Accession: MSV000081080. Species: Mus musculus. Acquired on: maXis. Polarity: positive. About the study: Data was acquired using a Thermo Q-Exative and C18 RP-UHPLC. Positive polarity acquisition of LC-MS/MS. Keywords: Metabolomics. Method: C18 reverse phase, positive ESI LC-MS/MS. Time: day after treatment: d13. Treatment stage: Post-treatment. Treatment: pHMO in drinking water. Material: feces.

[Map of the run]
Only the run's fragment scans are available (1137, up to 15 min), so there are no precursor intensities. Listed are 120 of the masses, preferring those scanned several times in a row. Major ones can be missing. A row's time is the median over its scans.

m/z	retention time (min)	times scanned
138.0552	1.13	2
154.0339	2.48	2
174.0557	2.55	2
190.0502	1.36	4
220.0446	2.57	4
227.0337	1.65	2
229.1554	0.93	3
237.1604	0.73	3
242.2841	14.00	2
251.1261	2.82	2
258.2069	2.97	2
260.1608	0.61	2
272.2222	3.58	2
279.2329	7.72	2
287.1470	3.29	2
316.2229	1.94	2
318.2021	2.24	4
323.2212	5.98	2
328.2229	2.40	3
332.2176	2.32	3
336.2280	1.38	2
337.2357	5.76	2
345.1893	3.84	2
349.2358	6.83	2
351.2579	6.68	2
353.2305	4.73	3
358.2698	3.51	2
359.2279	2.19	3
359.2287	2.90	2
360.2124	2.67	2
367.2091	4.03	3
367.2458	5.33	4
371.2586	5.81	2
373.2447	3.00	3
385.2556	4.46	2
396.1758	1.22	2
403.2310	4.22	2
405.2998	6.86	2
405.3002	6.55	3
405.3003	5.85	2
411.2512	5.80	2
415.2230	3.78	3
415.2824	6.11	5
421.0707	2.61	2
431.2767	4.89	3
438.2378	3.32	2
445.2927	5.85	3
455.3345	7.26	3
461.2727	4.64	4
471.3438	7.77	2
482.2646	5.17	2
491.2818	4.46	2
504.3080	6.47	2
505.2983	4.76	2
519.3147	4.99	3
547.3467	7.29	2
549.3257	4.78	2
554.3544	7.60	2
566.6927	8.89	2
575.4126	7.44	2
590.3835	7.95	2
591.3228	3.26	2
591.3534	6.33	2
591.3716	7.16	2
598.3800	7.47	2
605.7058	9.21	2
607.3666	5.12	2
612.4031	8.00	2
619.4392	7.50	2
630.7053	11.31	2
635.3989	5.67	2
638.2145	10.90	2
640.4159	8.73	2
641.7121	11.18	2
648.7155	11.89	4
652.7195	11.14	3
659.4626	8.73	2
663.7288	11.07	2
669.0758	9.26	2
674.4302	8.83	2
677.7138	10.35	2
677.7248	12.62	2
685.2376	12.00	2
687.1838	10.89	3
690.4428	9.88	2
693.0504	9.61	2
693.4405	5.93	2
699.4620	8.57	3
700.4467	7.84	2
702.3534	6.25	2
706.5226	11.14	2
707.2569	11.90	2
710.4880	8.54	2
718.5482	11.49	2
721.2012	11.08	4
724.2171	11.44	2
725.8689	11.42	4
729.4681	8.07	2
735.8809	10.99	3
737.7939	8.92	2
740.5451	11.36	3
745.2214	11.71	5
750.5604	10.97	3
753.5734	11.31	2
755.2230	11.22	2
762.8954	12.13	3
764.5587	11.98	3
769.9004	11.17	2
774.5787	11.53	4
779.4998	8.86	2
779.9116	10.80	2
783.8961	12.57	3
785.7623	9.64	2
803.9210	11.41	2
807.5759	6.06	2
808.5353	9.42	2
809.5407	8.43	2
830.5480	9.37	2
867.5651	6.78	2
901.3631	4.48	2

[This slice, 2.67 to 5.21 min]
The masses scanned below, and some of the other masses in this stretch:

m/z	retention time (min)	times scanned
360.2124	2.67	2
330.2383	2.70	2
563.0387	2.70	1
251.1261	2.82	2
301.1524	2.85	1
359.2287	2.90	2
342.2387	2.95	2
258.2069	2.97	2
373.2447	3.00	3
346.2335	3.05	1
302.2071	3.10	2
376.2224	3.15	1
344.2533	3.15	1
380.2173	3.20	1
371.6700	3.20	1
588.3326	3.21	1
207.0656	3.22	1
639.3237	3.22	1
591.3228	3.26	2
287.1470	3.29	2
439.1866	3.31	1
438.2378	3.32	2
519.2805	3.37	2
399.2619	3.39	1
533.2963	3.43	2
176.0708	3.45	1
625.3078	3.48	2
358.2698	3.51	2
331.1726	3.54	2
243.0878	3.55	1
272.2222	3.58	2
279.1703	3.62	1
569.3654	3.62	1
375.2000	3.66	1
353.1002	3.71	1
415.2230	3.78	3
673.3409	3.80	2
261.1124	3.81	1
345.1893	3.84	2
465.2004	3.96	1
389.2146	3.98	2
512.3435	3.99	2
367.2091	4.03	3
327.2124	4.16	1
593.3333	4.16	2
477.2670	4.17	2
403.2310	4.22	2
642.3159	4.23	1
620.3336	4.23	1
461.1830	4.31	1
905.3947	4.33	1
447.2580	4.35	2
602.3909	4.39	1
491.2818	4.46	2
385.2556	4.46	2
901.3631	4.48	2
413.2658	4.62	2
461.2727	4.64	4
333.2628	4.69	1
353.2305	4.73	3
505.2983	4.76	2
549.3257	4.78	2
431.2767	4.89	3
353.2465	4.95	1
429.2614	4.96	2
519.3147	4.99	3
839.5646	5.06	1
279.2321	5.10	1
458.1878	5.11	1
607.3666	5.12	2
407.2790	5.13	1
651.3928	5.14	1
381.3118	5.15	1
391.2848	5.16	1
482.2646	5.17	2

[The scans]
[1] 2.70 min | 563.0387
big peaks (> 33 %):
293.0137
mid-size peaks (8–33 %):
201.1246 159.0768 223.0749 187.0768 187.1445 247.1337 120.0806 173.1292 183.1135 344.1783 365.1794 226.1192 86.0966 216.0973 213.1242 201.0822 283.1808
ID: Low-mass fragments fit 120.0806 C8H10N+, 86.0966 C5H12N+.

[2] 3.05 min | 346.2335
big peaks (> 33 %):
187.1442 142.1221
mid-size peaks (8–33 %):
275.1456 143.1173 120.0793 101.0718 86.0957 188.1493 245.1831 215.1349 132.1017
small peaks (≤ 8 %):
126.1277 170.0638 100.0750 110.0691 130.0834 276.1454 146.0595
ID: Best ion formula, uncertain: C16H32N3O5+.
Ranked candidates for C16H31N3O5 [M+H]+:
- Thr-Ile-Ile, CCC(C)C(NC(=O)C(NC(=O)C(N)C(C)O)C(C)CC)C(=O)O 23%
- Thr-Leu-Ile, CCC(C)C(NC(=O)C(CC(C)C)NC(=O)C(N)C(C)O)C(=O)O 9%
- Thr-Leu-Leu, CC(C)CC(NC(=O)C(CC(C)C)NC(=O)C(N)C(C)O)C(=O)O 7%
- Thr-Ile-Leu, CCC(C)C(NC(=O)C(N)C(C)O)C(=O)NC(CC(C)C)C(=O)O 6%
- other 55%
Peak assignments:
- 86.0957 = C5H12N+
- 100.0750 = C5H10NO+
- 101.0718 = C4H9N2O+
- 126.1277 = C8H16N+
- 132.1017 = C6H14NO2+
- 142.1221 = C8H16NO+
- 143.1173 = C7H15N2O+
- 146.0595 = C9H8NO+
- 187.1442 = C9H19N2O2+

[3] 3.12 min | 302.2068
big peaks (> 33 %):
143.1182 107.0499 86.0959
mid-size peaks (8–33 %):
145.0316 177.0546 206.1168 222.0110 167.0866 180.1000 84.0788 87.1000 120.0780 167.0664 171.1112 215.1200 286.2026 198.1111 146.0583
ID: Best ion formula, uncertain: C14H28N3O4+. A better scan would help confirm this.
Ranked candidates for C14H27N3O4 [M+H]+:
- Gly-Leu-Ile, CCC(C)C(NC(=O)C(CC(C)C)NC(=O)CN)C(=O)O 11%
- Gly-Ile-Ile, CCC(C)C(NC(=O)C(NC(=O)CN)C(C)CC)C(=O)O 10%
- Val-Ala-Ile, CCC(C)C(NC(=O)C(C)NC(=O)C(N)C(C)C)C(=O)O 9%
- Gly-Ile-Leu, CCC(C)C(NC(=O)CN)C(=O)NC(CC(C)C)C(=O)O 6%
- Ala-Val-Ile, CCC(C)C(NC(=O)C(NC(=O)C(C)N)C(C)C)C(=O)O 4%
- other 60%
Peak assignments:
- 86.0959 = C5H12N+
- 107.0499 = C7H7O+
- 143.1182 = C7H15N2O+
- 198.1111 = C10H16NO3+
- 206.1168 = C12H16NO2+

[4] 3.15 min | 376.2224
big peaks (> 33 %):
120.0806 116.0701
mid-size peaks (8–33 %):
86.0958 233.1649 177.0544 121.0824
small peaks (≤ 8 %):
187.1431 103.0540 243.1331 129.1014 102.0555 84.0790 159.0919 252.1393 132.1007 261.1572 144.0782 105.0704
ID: Likely formula C20H29N3O4 ([M+H]+, ion C20H30N3O4+). A better scan would help confirm this.
Ranked candidates for C20H29N3O4 [M+H]+:
- Leu-Phe-Pro, CC(C)CC(N)C(=O)NC(Cc1ccccc1)C(=O)N1CCCC1C(=O)O 11%
- Ile-Phe-Pro, CCC(C)C(N)C(=O)NC(Cc1ccccc1)C(=O)N1CCCC1C(=O)O 6%
- Phe-Leu-Pro, CC(C)CC(NC(=O)C(N)Cc1ccccc1)C(=O)N1CCCC1C(=O)O 4%
- Phe-Ile-Pro, CCC(C)C(NC(=O)C(N)Cc1ccccc1)C(=O)N1CCCC1C(=O)O 3%
- other 76%
Peak assignments:
- 86.0958 = C5H12N+
- 102.0555 = C4H8NO2+
- 103.0540 = C8H7+
- 116.0701 = C5H10NO2+
- 120.0806 = C8H10N+
- 129.1014 = C6H13N2O+
- 159.0919 = C10H11N2+
- 177.0544 = C10H9O3+
- 187.1431 = C9H19N2O2+
- 233.1649 = C14H21N2O+
- 243.1331 = C11H19N2O4+

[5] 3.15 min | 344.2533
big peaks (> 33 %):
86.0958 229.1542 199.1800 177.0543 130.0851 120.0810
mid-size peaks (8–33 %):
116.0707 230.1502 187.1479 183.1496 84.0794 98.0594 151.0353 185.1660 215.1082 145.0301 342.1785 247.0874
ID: Likely formula C17H33N3O4 ([M+H]+, ion C17H34N3O4+). Class: Polypeptides. A better scan would help confirm this.
Ranked candidates for C17H33N3O4 [M+H]+:
- Val-Ile-Ile, CCC(C)C(NC(=O)C(NC(=O)C(N)C(C)C)C(C)CC)C(=O)O 6%
- Val-Ile-Leu, CCC(C)C(NC(=O)C(N)C(C)C)C(=O)NC(CC(C)C)C(=O)O 4%
- other 90%
Peak assignments:
- 84.0794 = C5H10N+
- 86.0958 = C5H12N+
- 98.0594 = C5H8NO+
- 116.0707 = C5H10NO2+
- 120.0810 = C8H10N+
- 130.0851 = C6H12NO2+
- 177.0543 = C10H9O3+
- 183.1496 = C10H19N2O+
- 185.1660 = C10H21N2O+
- 187.1479 = C14H19+
- 199.1800 = C11H23N2O+
- 229.1542 = C11H21N2O3+
- 230.1502 = C10H20N3O3+

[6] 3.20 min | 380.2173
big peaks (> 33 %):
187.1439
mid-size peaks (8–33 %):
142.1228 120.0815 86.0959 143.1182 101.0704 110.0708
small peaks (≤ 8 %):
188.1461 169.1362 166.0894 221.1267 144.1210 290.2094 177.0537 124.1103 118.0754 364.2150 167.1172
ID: Tentatively Thr-Ile-Phe, CCC(C)C(NC(=O)C(N)C(C)O)C(=O)NC(Cc1ccccc1)C(=O)O or a related isomer (C19H29N3O5, [M+H]+). Class: Polypeptides.
Ranked candidates for C19H29N3O5 [M+H]+:
- Thr-Ile-Phe, CCC(C)C(NC(=O)C(N)C(C)O)C(=O)NC(Cc1ccccc1)C(=O)O 7%
- Ile-Thr-Phe, CCC(C)C(N)C(=O)NC(C(=O)NC(Cc1ccccc1)C(=O)O)C(C)O 5%
- Leu-Thr-Phe, CC(C)CC(N)C(=O)NC(C(=O)NC(Cc1ccccc1)C(=O)O)C(C)O 4%
- Thr-Leu-Phe, CC(C)CC(NC(=O)C(N)C(C)O)C(=O)NC(Cc1ccccc1)C(=O)O 4%
- other 80%
Peak assignments:
- 86.0959 = C5H12N+
- 101.0704 = C4H9N2O+
- 110.0708 = C5H8N3+
- 120.0815 = C8H10N+
- 142.1228 = C8H16NO+
- 143.1182 = C7H15N2O+
- 167.1172 = C9H15N2O+
- 177.0537 = C10H9O3+
- 187.1439 = C9H19N2O2+
- 221.1267 = C12H17N2O2+

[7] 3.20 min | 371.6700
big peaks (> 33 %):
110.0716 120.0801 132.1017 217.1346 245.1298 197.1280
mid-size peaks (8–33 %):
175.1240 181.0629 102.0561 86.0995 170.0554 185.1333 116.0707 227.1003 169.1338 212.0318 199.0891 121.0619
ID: Low-mass fragments fit 116.0707 C5H10NO2+, 102.0561 C4H8NO2+.

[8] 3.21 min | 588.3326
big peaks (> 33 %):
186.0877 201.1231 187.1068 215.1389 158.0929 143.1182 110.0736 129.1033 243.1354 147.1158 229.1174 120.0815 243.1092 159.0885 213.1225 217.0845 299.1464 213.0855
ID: Low-mass fragments fit 129.1033 C6H13N2O+, 120.0815 C8H10N+. Often a marker: 120.0815 (phenylalanine immonium); isomers are possible.

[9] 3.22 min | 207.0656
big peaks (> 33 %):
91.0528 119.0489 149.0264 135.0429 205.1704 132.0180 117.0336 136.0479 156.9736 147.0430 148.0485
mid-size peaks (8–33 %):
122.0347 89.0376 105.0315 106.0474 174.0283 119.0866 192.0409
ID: The ion is C11H11O4+. Much of the strong signal is not assigned to this ion.

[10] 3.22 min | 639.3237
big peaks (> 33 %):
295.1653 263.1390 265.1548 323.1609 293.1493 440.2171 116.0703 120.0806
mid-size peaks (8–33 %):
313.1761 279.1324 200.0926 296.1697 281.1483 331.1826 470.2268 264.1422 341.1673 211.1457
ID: Likely formula C30H46N4O11 ([M+H]+, ion C30H47N4O11+).
Ranked candidates for C30H46N4O11 [M+H]+:
- CC(C)CC(NC(=O)C(NCC(=O)C(O)C(O)C(O)CO)C(C)O)C(=O)NC(Cc1ccccc1)C(=O)N1CCCC1C(=O)O (in silico) 11%
- CCC(C)C(NC(=O)C(NCC(=O)C(O)C(O)C(O)CO)C(C)O)C(=O)NC(Cc1ccccc1)C(=O)N1CCCC1C(=O)O (in silico) 6%
- other 83%
Peak assignments:
- 116.0703 = C5H10NO2+
- 120.0806 = C8H10N+
- 200.0926 = C9H14NO4+
- 211.1457 = C11H19N2O2+
- 263.1390 = C14H19N2O3+
- 265.1548 = C14H21N2O3+
- 279.1324 = C14H19N2O4+
- 281.1483 = C14H21N2O4+
- 293.1493 = C15H21N2O4+
- 295.1653 = C15H23N2O4+
- 313.1761 = C15H25N2O5+
- 323.1609 = C16H23N2O5+

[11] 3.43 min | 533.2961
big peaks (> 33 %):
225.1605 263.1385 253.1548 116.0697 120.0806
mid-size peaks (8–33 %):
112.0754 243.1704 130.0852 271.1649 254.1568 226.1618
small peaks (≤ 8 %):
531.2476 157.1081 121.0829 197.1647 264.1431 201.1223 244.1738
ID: Likely formula C27H40N4O7 ([M+H]+, ion C27H41N4O7+).
Peak assignments:
- 112.0754 = C6H10NO+
- 116.0697 = C5H10NO2+
- 120.0806 = C8H10N+
- 130.0852 = C6H12NO2+
- 157.1081 = C6H13N4O+
- 197.1647 = C11H21N2O+
- 201.1223 = C9H17N2O3+
- 225.1605 = C12H21N2O2+
- 243.1704 = C12H23N2O3+
- 253.1548 = C13H21N2O3+
- 263.1385 = C14H19N2O3+
- 271.1649 = C13H23N2O4+

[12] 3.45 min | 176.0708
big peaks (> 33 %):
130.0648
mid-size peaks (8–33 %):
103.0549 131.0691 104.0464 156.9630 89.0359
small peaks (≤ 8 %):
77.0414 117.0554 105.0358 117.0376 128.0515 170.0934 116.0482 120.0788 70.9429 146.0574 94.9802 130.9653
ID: Likely formula C10H9NO2 ([M+H]+, ion C10H10NO2+).
Peak assignments:
- 103.0549 = C8H7+ (loss of C2H3NO2)
- 116.0482 = C8H6N+ (loss of C2H4O2)
- 130.0648 = C9H8N+ (loss of CH2O2)

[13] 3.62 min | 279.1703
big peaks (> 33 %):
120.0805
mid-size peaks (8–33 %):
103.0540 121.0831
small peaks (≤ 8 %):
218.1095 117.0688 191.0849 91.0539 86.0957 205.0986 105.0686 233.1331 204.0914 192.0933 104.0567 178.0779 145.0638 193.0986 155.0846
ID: Level 3: C15H22N2O3 | [M+H]+ | Phenylalanylisoleucine or isomer | CCC(C)C(NC(=O)C(N)Cc1ccccc1)C(=O)O Could also be H-Phe-Leu-OH (CC(C)CC(NC(=O)C(N)Cc1ccccc1)C(=O)O). Belongs to Carboxylic acids and derivatives.
Peak assignments:
- 86.0957 = C5H12N+
- 103.0540 = C8H7+
- 120.0805 = C8H10N+

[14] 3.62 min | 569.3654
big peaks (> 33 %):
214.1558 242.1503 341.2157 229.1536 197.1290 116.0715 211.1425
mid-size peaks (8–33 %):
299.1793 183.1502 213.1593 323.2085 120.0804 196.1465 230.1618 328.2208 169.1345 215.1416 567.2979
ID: Likely formula C27H48N6O7 ([M+H]+, ion C27H49N6O7+).
Peak assignments:
- 116.0715 = C5H10NO2+
- 120.0804 = C8H10N+
- 169.1345 = C9H17N2O+
- 183.1502 = C10H19N2O+
- 197.1290 = C10H17N2O2+
- 213.1593 = C11H21N2O2+
- 214.1558 = C10H20N3O2+
- 229.1536 = C11H21N2O3+
- 230.1618 = C9H20N5O2+
- 242.1503 = C11H20N3O3+

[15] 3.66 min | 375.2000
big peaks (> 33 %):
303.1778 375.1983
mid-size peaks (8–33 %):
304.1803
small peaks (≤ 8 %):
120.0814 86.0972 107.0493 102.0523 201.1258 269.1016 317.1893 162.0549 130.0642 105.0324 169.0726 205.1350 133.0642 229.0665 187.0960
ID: Likely formula C16H32O8 ([M+Na]+, ion C16H32NaO8+). Class: Carboxylic acids and derivatives.
Ranked candidates for C16H32O8 [M+Na]+:
- CCCOCCOCCOCCOCCOCCOCCC(=O)O 10%
- CC(C)OCCOCCOCCOCCOCCOCCC(=O)O 8%
- other 82%

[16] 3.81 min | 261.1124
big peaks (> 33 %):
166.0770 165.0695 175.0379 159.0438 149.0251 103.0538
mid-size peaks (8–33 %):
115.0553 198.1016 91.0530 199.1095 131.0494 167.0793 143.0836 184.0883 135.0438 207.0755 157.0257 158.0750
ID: The ion is C15H17O4+.
Peak assignments:
- 91.0530 = C7H7+
- 103.0538 = C8H7+
- 115.0553 = C9H7+
- 131.0494 = C9H7O+
- 135.0438 = C8H7O2+
- 159.0438 = C10H7O2+
- 165.0695 = C13H9+
- 175.0379 = C10H7O3+ (loss of C5H10O)

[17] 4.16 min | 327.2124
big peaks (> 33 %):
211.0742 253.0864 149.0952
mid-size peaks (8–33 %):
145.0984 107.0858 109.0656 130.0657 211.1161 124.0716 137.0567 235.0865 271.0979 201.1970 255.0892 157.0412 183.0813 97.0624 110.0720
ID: Low-mass fragments fit 109.0656 C7H9O+, 107.0858 C8H11+.

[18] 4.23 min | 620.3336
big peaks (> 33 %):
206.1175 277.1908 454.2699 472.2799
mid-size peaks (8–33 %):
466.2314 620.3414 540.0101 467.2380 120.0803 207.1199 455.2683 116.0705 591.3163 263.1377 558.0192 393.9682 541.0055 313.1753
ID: Low-mass fragments fit 116.0705 C5H10NO2+.

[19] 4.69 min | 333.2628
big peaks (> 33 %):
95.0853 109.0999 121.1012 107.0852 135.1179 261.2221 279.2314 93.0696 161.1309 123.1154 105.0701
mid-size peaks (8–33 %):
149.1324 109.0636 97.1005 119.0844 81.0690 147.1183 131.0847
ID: The ion is C18H37O5+. Class: Fatty Acyls.
Peak assignments:
- 81.0690 = C6H9+
- 93.0696 = C7H9+
- 95.0853 = C7H11+
- 97.1005 = C7H13+
- 105.0701 = C8H9+
- 107.0852 = C8H11+
- 109.0636 = C7H9O+
- 109.0999 = C8H13+
- 119.0844 = C9H11+
- 121.1012 = C9H13+
- 131.0847 = C10H11+
- 135.1179 = C10H15+
- 149.1324 = C11H17+
- 261.2221 = C18H29O+
- 279.2314 = C18H31O2+ (loss of 3 H2O)

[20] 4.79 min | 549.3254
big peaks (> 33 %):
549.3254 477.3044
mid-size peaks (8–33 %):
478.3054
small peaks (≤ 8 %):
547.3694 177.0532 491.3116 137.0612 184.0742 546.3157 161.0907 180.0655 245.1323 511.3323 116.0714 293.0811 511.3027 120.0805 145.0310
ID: Low-mass fragments fit 161.0907 C6H13N2O3+, 120.0805 C8H10N+, 116.0714 C5H10NO2+.

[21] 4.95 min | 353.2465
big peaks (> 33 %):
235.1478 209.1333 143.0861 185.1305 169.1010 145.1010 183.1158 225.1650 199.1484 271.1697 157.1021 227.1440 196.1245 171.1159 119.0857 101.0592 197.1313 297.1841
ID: The ion is C24H33O2+. Class: Steroids and steroid derivatives.
Peak assignments:
- 101.0592 = C5H9O2+
- 119.0857 = C9H11+
- 143.0861 = C11H11+
- 145.1010 = C11H13+
- 157.1021 = C12H13+
- 169.1010 = C13H13+
- 171.1159 = C13H15+
- 183.1158 = C14H15+
- 197.1313 = C15H17+
- 199.1484 = C15H19+
- 209.1333 = C16H17+
- 225.1650 = C17H21+
- 227.1440 = C16H19O+
- 235.1478 = C18H19+
- 271.1697 = C18H23O2+ (loss of C6H10)
- 297.1841 = C20H25O2+ (loss of C4H8)

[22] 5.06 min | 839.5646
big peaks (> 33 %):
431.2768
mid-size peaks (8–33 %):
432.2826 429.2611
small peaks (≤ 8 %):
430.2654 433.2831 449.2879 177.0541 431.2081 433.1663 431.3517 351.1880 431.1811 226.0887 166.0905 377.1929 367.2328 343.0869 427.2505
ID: The ion is C48H80NaO10+. Class: Steroids and steroid derivatives.

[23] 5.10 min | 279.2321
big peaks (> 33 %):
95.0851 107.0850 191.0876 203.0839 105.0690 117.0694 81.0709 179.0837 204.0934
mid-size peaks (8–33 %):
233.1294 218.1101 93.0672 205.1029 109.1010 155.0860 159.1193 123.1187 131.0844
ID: The ion is C18H31O2+. Much of the strong signal is not assigned to this ion.

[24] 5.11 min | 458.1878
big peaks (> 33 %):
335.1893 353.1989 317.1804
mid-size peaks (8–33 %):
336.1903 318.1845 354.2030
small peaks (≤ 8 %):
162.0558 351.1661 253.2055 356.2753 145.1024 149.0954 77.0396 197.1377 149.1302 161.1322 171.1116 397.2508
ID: Low-mass fragments fit 161.1322 C12H17+, 145.1024 C11H13+, 77.0396 C6H5+.

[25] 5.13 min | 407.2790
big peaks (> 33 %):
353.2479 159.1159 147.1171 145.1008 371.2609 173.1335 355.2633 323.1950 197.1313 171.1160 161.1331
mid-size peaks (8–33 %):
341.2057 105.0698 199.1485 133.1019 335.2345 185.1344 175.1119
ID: The ion is C24H39O5+. Class: Steroids and steroid derivatives.
Peak assignments:
- 105.0698 = C8H9+
- 133.1019 = C10H13+
- 145.1008 = C11H13+
- 147.1171 = C11H15+
- 159.1159 = C12H15+
- 161.1331 = C12H17+
- 171.1160 = C13H15+
- 173.1335 = C13H17+
- 175.1119 = C12H15O+
- 197.1313 = C15H17+
- 199.1485 = C15H19+
- 335.2345 = C24H31O+
- 353.2479 = C24H33O2+ (loss of 3 H2O)
- 371.2609 = C24H35O3+ (loss of 2 H2O)

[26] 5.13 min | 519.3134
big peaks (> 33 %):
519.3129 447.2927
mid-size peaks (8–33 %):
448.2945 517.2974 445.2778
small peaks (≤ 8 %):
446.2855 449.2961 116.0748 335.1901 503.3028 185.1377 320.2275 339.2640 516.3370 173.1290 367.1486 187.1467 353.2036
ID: Likely formula C24H48O10 ([M+Na]+, ion C24H48NaO10+). Class: Carboxylic acids and derivatives. A better scan would help confirm this.
Ranked candidates for C24H48O10 [M+Na]+:
- CC(O)COC(C)COC(C)COC(C)COC(C)COC(C)COC(C)COCCC(=O)O 16%
- CC(O)COC(C)COC(C)COC(C)COC(C)COC(C)COC(C)COC(C)C(=O)O (in silico) 3%
- other 81%

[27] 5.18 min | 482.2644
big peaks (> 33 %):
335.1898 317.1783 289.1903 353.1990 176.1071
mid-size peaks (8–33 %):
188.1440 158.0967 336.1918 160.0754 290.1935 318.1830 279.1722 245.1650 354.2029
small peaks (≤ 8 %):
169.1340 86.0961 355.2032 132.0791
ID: Low-mass fragments fit 158.0967 C11H12N+, 86.0961 C5H12N+.

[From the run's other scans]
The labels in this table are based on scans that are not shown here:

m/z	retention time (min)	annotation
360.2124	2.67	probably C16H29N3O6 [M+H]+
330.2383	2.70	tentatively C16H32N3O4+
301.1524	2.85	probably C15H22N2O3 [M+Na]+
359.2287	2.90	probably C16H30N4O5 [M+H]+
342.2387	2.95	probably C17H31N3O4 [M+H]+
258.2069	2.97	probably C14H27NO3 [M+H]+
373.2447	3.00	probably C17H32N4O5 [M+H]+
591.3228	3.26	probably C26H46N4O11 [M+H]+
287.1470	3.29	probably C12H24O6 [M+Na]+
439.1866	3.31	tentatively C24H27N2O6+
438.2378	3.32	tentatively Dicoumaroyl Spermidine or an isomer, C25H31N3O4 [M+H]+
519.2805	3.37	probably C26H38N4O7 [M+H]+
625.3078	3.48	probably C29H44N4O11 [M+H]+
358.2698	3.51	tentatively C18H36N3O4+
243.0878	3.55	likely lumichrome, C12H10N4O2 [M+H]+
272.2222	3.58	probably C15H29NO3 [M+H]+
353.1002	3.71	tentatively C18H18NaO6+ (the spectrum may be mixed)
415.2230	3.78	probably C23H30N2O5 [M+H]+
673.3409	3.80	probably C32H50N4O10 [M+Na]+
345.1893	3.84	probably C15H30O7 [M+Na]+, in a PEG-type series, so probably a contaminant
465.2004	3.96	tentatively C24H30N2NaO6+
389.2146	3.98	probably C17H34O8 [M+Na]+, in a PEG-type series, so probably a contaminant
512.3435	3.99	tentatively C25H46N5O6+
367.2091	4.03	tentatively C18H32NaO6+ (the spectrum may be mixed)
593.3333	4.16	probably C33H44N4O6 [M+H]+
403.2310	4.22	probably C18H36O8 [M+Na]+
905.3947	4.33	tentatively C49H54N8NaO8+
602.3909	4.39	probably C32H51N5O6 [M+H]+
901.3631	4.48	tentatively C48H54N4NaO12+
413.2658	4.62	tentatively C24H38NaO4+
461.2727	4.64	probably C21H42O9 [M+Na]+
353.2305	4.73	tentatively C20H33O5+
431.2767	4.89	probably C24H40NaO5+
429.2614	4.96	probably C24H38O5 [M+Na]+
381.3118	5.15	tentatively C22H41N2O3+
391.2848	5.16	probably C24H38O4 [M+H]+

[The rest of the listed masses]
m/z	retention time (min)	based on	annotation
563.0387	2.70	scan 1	unlabelled
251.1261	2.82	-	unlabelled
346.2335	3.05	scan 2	tentatively C16H32N3O5+
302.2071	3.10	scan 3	tentatively C14H28N3O4+
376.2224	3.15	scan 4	probably C20H29N3O4 [M+H]+
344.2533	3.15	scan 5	probably C17H33N3O4 [M+H]+
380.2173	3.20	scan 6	tentatively Thr-Ile-Phe or an isomer, C19H29N3O5 [M+H]+
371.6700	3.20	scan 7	unlabelled
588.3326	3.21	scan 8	unlabelled
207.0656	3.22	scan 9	probably C11H11O4+ (the spectrum may be mixed)
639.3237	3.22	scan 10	probably C30H46N4O11 [M+H]+
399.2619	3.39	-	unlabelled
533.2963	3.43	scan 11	probably C27H40N4O7 [M+H]+
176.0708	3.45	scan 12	probably C10H9NO2 [M+H]+
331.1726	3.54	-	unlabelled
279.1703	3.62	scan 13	tentatively Phenylalanylisoleucine or an isomer, C15H22N2O3 [M+H]+
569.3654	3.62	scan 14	probably C27H48N6O7 [M+H]+
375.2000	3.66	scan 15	probably C16H32O8 [M+Na]+
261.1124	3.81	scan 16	C15H17O4+
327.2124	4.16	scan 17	unlabelled
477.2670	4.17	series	likely a PEG-type polymer or detergent, one of a series 44.026 Da apart in neutral mass
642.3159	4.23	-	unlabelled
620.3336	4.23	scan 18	unlabelled
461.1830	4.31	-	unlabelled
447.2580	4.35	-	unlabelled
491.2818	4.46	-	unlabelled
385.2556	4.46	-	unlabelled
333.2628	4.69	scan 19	C18H37O5+
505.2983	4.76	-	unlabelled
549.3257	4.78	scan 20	unlabelled
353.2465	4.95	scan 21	C24H33O2+
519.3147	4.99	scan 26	probably C24H48O10 [M+Na]+
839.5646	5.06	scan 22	C48H80NaO10+
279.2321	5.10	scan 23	probably C18H31O2+ (the spectrum may be mixed)
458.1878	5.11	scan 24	unlabelled
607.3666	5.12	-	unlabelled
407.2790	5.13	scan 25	C24H39O5+
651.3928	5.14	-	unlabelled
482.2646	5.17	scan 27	unlabelled